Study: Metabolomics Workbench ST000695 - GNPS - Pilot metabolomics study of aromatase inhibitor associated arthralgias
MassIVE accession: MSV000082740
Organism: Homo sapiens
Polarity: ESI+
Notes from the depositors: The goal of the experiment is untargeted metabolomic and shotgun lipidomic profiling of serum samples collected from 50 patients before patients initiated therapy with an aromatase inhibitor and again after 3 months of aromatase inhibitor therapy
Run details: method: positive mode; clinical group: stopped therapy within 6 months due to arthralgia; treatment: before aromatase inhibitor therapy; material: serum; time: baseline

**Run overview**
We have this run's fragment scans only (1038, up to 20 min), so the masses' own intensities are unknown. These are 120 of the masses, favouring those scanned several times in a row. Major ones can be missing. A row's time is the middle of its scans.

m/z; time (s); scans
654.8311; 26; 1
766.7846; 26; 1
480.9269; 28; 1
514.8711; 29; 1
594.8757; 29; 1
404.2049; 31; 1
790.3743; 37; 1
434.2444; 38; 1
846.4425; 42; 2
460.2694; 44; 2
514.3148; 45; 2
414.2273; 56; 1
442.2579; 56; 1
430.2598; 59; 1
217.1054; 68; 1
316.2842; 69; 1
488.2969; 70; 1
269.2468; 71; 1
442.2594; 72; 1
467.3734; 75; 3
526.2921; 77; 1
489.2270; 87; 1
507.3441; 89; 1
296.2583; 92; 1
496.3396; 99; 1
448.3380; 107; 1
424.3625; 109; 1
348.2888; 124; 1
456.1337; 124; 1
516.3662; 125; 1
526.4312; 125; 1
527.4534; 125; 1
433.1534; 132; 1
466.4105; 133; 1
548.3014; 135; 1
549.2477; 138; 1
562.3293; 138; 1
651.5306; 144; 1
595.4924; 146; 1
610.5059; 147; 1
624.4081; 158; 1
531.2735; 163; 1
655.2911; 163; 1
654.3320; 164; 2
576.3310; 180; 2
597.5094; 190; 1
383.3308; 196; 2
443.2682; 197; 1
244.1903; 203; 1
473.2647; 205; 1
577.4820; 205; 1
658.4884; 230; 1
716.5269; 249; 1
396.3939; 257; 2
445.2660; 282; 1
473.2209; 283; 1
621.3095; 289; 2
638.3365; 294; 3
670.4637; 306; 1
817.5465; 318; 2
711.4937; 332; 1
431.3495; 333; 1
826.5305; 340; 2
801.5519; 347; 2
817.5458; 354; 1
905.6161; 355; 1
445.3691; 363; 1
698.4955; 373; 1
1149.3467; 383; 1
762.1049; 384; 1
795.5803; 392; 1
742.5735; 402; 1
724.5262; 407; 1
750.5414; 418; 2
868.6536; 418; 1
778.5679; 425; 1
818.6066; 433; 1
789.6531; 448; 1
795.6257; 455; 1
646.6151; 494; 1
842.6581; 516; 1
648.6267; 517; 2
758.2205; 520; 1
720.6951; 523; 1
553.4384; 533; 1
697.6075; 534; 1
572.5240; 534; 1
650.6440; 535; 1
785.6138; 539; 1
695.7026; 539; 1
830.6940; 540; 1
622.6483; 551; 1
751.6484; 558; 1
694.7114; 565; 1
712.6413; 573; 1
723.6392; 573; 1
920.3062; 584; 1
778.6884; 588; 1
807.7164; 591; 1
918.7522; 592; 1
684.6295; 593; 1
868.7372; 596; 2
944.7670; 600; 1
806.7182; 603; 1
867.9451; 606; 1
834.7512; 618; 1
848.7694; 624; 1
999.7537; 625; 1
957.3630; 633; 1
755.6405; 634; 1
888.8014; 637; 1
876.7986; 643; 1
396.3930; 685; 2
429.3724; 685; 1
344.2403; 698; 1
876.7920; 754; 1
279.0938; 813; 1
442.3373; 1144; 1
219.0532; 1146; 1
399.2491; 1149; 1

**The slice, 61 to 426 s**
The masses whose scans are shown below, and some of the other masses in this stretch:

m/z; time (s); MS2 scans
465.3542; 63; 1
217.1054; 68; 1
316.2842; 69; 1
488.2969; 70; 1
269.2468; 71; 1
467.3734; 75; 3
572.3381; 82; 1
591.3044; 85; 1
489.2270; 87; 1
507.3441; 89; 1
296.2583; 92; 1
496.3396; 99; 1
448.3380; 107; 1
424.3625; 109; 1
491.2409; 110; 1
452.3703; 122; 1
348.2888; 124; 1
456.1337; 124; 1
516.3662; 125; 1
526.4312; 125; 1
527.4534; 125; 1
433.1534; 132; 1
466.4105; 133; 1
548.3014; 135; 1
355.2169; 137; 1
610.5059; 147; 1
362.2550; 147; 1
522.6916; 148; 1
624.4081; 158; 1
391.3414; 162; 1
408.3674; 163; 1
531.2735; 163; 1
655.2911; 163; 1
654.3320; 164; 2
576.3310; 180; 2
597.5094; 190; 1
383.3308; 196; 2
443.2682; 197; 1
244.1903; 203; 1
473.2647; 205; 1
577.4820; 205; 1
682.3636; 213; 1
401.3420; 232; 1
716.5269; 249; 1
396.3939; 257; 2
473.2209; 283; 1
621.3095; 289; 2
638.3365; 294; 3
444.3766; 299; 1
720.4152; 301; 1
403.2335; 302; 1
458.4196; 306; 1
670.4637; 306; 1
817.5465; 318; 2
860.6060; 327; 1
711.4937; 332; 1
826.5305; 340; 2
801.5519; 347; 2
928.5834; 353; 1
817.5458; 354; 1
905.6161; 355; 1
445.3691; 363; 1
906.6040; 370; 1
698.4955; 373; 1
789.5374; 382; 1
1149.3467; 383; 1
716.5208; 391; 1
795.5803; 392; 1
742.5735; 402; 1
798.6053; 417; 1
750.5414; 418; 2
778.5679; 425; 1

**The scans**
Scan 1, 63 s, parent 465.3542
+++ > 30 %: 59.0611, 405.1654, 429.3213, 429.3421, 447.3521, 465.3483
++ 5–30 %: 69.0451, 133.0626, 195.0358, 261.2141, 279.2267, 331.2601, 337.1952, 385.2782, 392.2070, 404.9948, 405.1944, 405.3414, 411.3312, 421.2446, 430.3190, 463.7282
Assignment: By mass alone: 69.0451 C3H5N2+, 59.0611 C2H7N2+. No formula scored well. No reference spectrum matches.

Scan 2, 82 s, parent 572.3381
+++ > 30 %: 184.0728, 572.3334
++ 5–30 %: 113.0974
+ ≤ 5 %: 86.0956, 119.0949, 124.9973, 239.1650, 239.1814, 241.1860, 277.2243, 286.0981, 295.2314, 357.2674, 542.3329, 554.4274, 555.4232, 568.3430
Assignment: Best ion formula, uncertain: C29H51NO8P+.
Peaks: 572.3334 = C29H51NO8P+ precursor; 184.0728 = C5H15NO4P+

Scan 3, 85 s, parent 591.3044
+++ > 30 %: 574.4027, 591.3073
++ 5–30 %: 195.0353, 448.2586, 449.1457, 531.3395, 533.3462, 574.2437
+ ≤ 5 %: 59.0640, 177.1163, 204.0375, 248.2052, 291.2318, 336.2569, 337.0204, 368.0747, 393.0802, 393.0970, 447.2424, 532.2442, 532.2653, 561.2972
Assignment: Neutral losses: CH2O to 561.2972. No formula scored well. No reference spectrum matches.

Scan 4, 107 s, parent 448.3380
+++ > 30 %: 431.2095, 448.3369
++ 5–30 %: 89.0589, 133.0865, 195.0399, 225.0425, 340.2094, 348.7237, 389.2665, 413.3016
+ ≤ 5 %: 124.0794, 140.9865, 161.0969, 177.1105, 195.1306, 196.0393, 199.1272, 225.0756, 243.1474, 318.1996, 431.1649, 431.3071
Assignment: Neutral losses: C3H9N to 389.2665. By mass alone: 133.0865 C6H13O3+, 89.0589 C4H9O2+. No formula scored well. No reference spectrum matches.

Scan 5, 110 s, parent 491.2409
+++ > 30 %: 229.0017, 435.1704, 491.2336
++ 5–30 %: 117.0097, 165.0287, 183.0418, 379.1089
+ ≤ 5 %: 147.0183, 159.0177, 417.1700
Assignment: Tentative formulas, best first: C26H36KN4O3+ 0.65. Top candidate: [M+K]+ of C26H36N4O3. Under C26H36KN4O3+: assigned product ions: 229.0017 C9H6KN2O3+, 183.0418 C7H12KO3+, 165.0287 C7H5N2O3+, 117.0097 C6H6K+. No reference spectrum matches.

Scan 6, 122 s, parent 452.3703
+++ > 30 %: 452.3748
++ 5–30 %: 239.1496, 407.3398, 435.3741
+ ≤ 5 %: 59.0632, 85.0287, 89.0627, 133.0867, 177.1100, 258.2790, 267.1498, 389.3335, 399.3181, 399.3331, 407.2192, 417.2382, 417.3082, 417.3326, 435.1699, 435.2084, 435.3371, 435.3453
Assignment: Neutral losses: NH3 to 435.3453, H2O + NH3 to 417.3326. By mass alone: 133.0867 C6H13O3+, 85.0287 C4H5O2+. No formula scored well. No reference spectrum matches.

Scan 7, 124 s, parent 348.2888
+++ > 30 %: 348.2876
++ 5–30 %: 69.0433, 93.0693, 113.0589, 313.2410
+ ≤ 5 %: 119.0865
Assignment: Ion formula C22H38NO2+; adduct and structure open. Confidence 0.92.
Peaks: 348.2876 = C22H38NO2+ precursor; 119.0865 = C9H11+; 113.0589 = C6H9O2+; 93.0693 = C7H9+

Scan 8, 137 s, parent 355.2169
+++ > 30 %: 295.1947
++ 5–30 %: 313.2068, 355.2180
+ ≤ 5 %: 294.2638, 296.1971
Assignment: Neutral losses: C2H2O to 313.2068. Tentative formulas, best first: C22H28FN2O+ 0.32. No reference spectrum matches.

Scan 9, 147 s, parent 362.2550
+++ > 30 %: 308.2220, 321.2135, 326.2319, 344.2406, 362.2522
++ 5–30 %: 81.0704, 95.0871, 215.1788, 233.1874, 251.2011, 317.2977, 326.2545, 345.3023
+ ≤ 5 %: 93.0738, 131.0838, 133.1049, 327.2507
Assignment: Best ion formula, uncertain: C18H36NO6+. This spectrum alone may not be enough to confirm it. Confidence 0.61.
Ranked candidates for C18H35NO6 [M+H]+: O=C(O)CNC(=O)CCCCCCCC(O)C(O)CCCCCCO (in silico), p=10%; none of these, p=90%
Peaks: 362.2522 = C18H36NO6+ precursor; 344.2406 = C18H34NO5+; 326.2319 = C18H32NO4+; 308.2220 = C18H30NO3+; 251.2011 = C16H27O2+; 215.1788 = C16H23+; 81.0704 = C6H9+

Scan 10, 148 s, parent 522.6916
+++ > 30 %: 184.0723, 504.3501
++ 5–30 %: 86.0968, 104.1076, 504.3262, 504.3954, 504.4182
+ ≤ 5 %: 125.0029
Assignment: By mass alone: 104.1076 C5H14NO+, 86.0968 C5H12N+. No formula scored well. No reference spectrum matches.

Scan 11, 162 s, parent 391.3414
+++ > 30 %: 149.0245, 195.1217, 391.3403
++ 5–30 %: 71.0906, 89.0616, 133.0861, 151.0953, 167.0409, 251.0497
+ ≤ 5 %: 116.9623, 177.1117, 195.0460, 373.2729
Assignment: Ion C22H47O5+, likely [M+H]+ of C22H46O5; structure open. Confidence 0.91. Likely class: Organooxygen compounds.
Ranked candidates for C22H46O5 [M+H]+: 2-[2-[2-(2-tetradecoxyethoxy)ethoxy]ethoxy]ethanol, CCCCCCCCCCCCCCOCCOCCOCCOCCO, p=38%; CCCCCCCCCCCCC(C)OCCOCCOCCOCCO (in silico), p=3%; none of these, p=59%
Peaks: 391.3403 = C22H47O5+ precursor; 195.1217 = C8H19O5+; 151.0953 = C6H15O4+

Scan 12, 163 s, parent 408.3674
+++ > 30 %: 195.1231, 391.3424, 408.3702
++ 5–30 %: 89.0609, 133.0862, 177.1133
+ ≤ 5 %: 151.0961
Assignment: Elutes with scan 11, and together they fit one molecule, C22H46O5, as [M+H]+ there and [M+NH4]+ here. Tentatively 2-[2-[2-(2-tetradecoxyethoxy)ethoxy]ethoxy]ethanol, CCCCCCCCCCCCCCOCCOCCOCCOCCO or a related isomer (C22H46O5, [M+NH4]+). Confidence 0.51.
Peaks: 408.3702 = C22H50NO5+ precursor; 391.3424 = C22H47O5+; 195.1231 = C8H19O5+; 151.0961 = C6H15O4+

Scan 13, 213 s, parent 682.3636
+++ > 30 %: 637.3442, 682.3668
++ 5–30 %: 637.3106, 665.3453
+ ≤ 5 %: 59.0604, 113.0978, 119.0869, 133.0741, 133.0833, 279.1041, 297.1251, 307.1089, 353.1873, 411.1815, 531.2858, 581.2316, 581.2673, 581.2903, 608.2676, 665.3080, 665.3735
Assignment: Formula C39H45F2N7O2 ([M+H]+), rings plus double bonds: 20. No structure assigned.
Peaks: 682.3668 = C39H46F2N7O2+ precursor; 665.3453 = C39H43F2N6O2+; 637.3442 = C38H43F2N6O+; 637.3106 = C37H39F2N6O2+; 581.2903 = C33H36FN7O2+•; 411.1815 = C25H23N4O2+

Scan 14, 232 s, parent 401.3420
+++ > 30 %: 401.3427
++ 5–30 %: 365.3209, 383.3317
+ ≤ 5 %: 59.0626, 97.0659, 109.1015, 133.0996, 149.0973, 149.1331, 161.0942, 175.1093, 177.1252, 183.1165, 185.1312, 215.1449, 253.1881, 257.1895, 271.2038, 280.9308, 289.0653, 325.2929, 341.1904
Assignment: Ion C27H45O2+, likely [M+H]+ of C27H44O2; structure open. Confidence 0.90.
Ranked candidates for C27H44O2 [M+H]+: alfacalcidol, C=C1C(=CC=C2CCCC3(C)C2CCC3C(C)CCCC(C)C)CC(O)CC1O, p=27%; Cholesta-5,7-diene-1,3-diol, CC(C)CCCC(C)C1CCC2C3=CC=C4CC(O)CC(O)C4(C)C3CCC21C, p=6%; cholesta-5,7-dien-3beta,25-diol, CC(CCCC(C)(C)O)C1CCC2C3=CC=C4CC(O)CCC4(C)C3CCC21C, p=3%; none of these, p=64%
Peaks: 401.3427 = C27H45O2+ precursor; 383.3317 = C27H43O+; 365.3209 = C27H41+; 271.2038 = C19H27O+; 257.1895 = C18H25O+; 185.1312 = C14H17+; 183.1165 = C14H15+; 149.1331 = C11H17+; 149.0973 = C10H13O+; 109.1015 = C8H13+; 97.0659 = C6H9O+

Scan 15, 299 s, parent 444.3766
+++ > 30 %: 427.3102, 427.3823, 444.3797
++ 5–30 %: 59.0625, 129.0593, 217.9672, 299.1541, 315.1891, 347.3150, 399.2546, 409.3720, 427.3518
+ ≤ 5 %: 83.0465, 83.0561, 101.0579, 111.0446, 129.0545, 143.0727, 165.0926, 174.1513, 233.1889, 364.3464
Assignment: Neutral losses: NH3 to 427.3518. By mass alone: 111.0446 C6H7O2+. No formula scored well. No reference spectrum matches.

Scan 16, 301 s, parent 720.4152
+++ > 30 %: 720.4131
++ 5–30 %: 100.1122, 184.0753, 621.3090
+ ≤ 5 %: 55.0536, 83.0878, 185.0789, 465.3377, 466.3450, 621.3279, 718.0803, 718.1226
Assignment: By mass alone: 100.1122 C6H14N+, 55.0536 C4H7+. No formula scored well. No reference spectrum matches.

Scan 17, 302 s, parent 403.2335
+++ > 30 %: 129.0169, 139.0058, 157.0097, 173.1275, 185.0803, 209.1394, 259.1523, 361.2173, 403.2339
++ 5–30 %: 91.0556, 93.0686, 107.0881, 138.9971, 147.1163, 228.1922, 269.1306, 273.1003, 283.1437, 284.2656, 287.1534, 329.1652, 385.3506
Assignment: [M+Na]+ of C24H32N2O2; probably COc1ccc(N2CCN(c3c(C)c(C)c4c(c3C)CC(C)(C)O4)CC2)cc1 or a near isomer.

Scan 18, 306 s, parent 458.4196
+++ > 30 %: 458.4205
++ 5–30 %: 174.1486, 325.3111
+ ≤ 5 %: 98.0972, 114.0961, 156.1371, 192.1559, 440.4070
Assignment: Ion C27H56NO4+, likely [M+H]+ of C27H55NO4; structure open. Confidence 0.94. Likely class: Fatty Acyls.
Ranked candidates for C27H55NO4 [M+H]+: CCCCCCCCCCCCCCCCCC(=O)OC(C)CN(CC(C)O)CC(C)O (in silico), p=10%; none of these, p=90%
Peaks: 458.4205 = C27H56NO4+ precursor; 440.4070 = C27H54NO3+; 325.3111 = C21H41O2+; 174.1486 = C9H20NO2+; 156.1371 = C9H18NO+; 98.0972 = C6H12N+

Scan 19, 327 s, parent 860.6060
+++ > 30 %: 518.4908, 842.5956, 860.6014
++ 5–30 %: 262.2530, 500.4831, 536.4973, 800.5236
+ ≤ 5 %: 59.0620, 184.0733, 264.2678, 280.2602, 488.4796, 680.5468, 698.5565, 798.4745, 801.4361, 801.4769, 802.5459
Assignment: [M+H]+ of C46H85NO13. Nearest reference: Hex2Cer 18:2;O2/16:0; the fit is partial. Belongs to dihexosylceramide.
Peaks: 860.6014 = C46H86NO13+ precursor; 842.5956 = C46H84NO12+; 680.5468 = C40H74NO7+; 518.4908 = C34H64NO2+; 500.4831 = C34H62NO+; 488.4796 = C33H62NO+; 264.2678 = C18H34N+; 262.2530 = C18H32N+

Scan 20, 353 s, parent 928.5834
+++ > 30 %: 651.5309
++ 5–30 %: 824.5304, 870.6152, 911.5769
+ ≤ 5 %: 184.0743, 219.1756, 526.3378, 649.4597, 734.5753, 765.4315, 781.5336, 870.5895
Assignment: Lipid: PI 40:6 (C49H83O13P, [M+NH4]+).
Peaks: 219.1756 = C15H23O+

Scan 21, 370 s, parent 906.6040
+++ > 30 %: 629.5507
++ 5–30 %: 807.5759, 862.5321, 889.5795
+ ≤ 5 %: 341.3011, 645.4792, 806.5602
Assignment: Lipid: PI 38:3 (C47H85O13P, [M+NH4]+).
Peaks: 889.5795 = C47H86O13P+; 807.5759 = C43H84O11P+; 629.5507 = C41H73O4+

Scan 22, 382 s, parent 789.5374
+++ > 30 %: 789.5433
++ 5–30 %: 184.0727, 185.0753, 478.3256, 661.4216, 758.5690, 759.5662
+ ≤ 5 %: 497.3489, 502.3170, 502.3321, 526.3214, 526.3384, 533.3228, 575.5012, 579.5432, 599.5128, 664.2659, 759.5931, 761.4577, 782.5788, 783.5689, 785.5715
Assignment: Probably PS 35:3, C41H74NO10P, as [M+NH4]+.

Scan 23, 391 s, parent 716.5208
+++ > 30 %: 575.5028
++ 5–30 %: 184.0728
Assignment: Ion formula C39H75NO8P+; adduct and structure open. Confidence 0.99.
Peaks: 575.5028 = C37H67O4+; 184.0728 = C5H15NO4P+

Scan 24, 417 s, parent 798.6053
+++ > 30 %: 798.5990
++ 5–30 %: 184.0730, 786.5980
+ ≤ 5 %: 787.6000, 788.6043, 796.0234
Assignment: Ion C45H85NO8P+, likely [M+H]+ of C45H84NO8P; structure open. Confidence 0.97. Likely class: Glycerophospholipids.
Peaks: 798.5990 = C45H85NO8P+ precursor; 184.0730 = C5H15NO4P+

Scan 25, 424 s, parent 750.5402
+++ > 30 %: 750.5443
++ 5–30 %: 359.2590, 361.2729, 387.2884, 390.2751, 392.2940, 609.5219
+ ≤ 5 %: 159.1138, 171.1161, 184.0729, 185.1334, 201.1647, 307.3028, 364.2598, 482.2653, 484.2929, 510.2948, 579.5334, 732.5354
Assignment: Ion formula C43H77NO7P+; adduct and structure open. Confidence 1.00. Likely class: Glycerophospholipids.
Peaks: 750.5443 = C43H77NO7P+ precursor; 732.5354 = C43H75NO6P+; 579.5334 = C37H71O4+; 510.2948 = C27H45NO6P+; 482.2653 = C25H41NO6P+; 390.2751 = C20H41NO4P+; 387.2884 = C25H39O3+; 364.2598 = C18H39NO4P+; 361.2729 = C23H37O3+; 359.2590 = C23H35O3+; 201.1647 = C15H21+; 185.1334 = C14H17+; 184.0729 = C5H15NO4P+; 171.1161 = C13H15+

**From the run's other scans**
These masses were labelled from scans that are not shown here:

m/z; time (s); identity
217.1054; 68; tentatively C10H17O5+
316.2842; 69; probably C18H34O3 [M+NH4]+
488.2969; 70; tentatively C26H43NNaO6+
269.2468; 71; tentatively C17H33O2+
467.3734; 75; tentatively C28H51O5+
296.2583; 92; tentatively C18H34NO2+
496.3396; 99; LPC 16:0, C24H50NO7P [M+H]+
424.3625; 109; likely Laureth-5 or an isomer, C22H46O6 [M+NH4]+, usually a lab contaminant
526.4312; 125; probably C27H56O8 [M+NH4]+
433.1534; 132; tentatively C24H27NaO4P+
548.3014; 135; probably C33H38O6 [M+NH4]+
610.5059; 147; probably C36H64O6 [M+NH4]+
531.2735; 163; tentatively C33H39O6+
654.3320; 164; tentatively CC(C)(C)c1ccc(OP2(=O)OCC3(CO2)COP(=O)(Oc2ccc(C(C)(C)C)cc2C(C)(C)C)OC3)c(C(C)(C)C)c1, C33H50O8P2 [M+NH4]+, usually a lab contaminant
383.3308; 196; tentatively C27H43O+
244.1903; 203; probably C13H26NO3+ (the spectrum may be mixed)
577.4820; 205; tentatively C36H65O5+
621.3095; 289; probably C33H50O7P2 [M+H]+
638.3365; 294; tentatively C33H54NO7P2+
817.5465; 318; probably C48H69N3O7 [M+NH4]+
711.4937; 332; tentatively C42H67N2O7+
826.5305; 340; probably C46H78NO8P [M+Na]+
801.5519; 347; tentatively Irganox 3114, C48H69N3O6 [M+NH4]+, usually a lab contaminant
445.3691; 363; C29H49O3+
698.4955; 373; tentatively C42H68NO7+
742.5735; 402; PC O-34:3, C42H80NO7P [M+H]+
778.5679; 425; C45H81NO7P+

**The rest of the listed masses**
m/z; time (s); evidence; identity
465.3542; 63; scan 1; no label
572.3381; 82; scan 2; tentatively C29H51NO8P+
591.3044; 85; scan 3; no label
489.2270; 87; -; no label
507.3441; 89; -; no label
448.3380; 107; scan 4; no label
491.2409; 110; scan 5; no label
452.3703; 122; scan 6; no label
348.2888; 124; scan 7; C22H38NO2+
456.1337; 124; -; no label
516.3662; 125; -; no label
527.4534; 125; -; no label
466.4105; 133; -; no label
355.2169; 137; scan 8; no label
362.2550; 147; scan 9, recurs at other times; tentatively C18H36NO6+ (perhaps background, or a peak's tail)
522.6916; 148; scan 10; no label
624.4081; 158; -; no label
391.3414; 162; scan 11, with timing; probably [M+H]+ of the molecule that gives 408.3674 (C22H46O5), usually a lab contaminant
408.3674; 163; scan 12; tentatively 2-[2-[2-(2-tetradecoxyethoxy)ethoxy]ethoxy]ethanol or an isomer, C22H46O5 [M+NH4]+, usually a lab contaminant
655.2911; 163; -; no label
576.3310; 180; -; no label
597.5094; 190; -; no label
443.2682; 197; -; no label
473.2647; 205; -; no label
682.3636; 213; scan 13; probably C39H45F2N7O2 [M+H]+
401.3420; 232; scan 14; probably C27H44O2 [M+H]+
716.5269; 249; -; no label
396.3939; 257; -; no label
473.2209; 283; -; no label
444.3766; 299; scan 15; no label
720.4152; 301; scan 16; no label
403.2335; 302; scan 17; likely COc1ccc(N2CCN(c3c(C)c(C)c4c(c3C)CC(C)(C)O4)CC2)cc1 or an isomer, C24H32N2O2 [M+Na]+
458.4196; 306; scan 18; probably C27H55NO4 [M+H]+
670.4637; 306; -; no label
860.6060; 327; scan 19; tentatively Hex2Cer 18:2;O2/16:0 or an isomer, C46H85NO13 [M+H]+
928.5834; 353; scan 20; PI 40:6, C49H83O13P [M+NH4]+
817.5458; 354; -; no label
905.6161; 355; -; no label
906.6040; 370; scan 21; PI 38:3, C47H85O13P [M+NH4]+
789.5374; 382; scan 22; likely PS 35:3, C41H74NO10P [M+NH4]+
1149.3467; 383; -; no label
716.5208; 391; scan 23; C39H75NO8P+
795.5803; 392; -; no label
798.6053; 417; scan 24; probably C45H84NO8P [M+H]+
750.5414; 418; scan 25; C43H77NO7P+

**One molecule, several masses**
- At 163 s, 2 masses probably come from one molecule, tentatively 2-[2-[2-(2-tetradecoxyethoxy)ethoxy]ethoxy]ethanol or an isomer (C22H46O5), usually a lab contaminant: 408.3674 [M+NH4]+ and 391.3414 [M+H]+.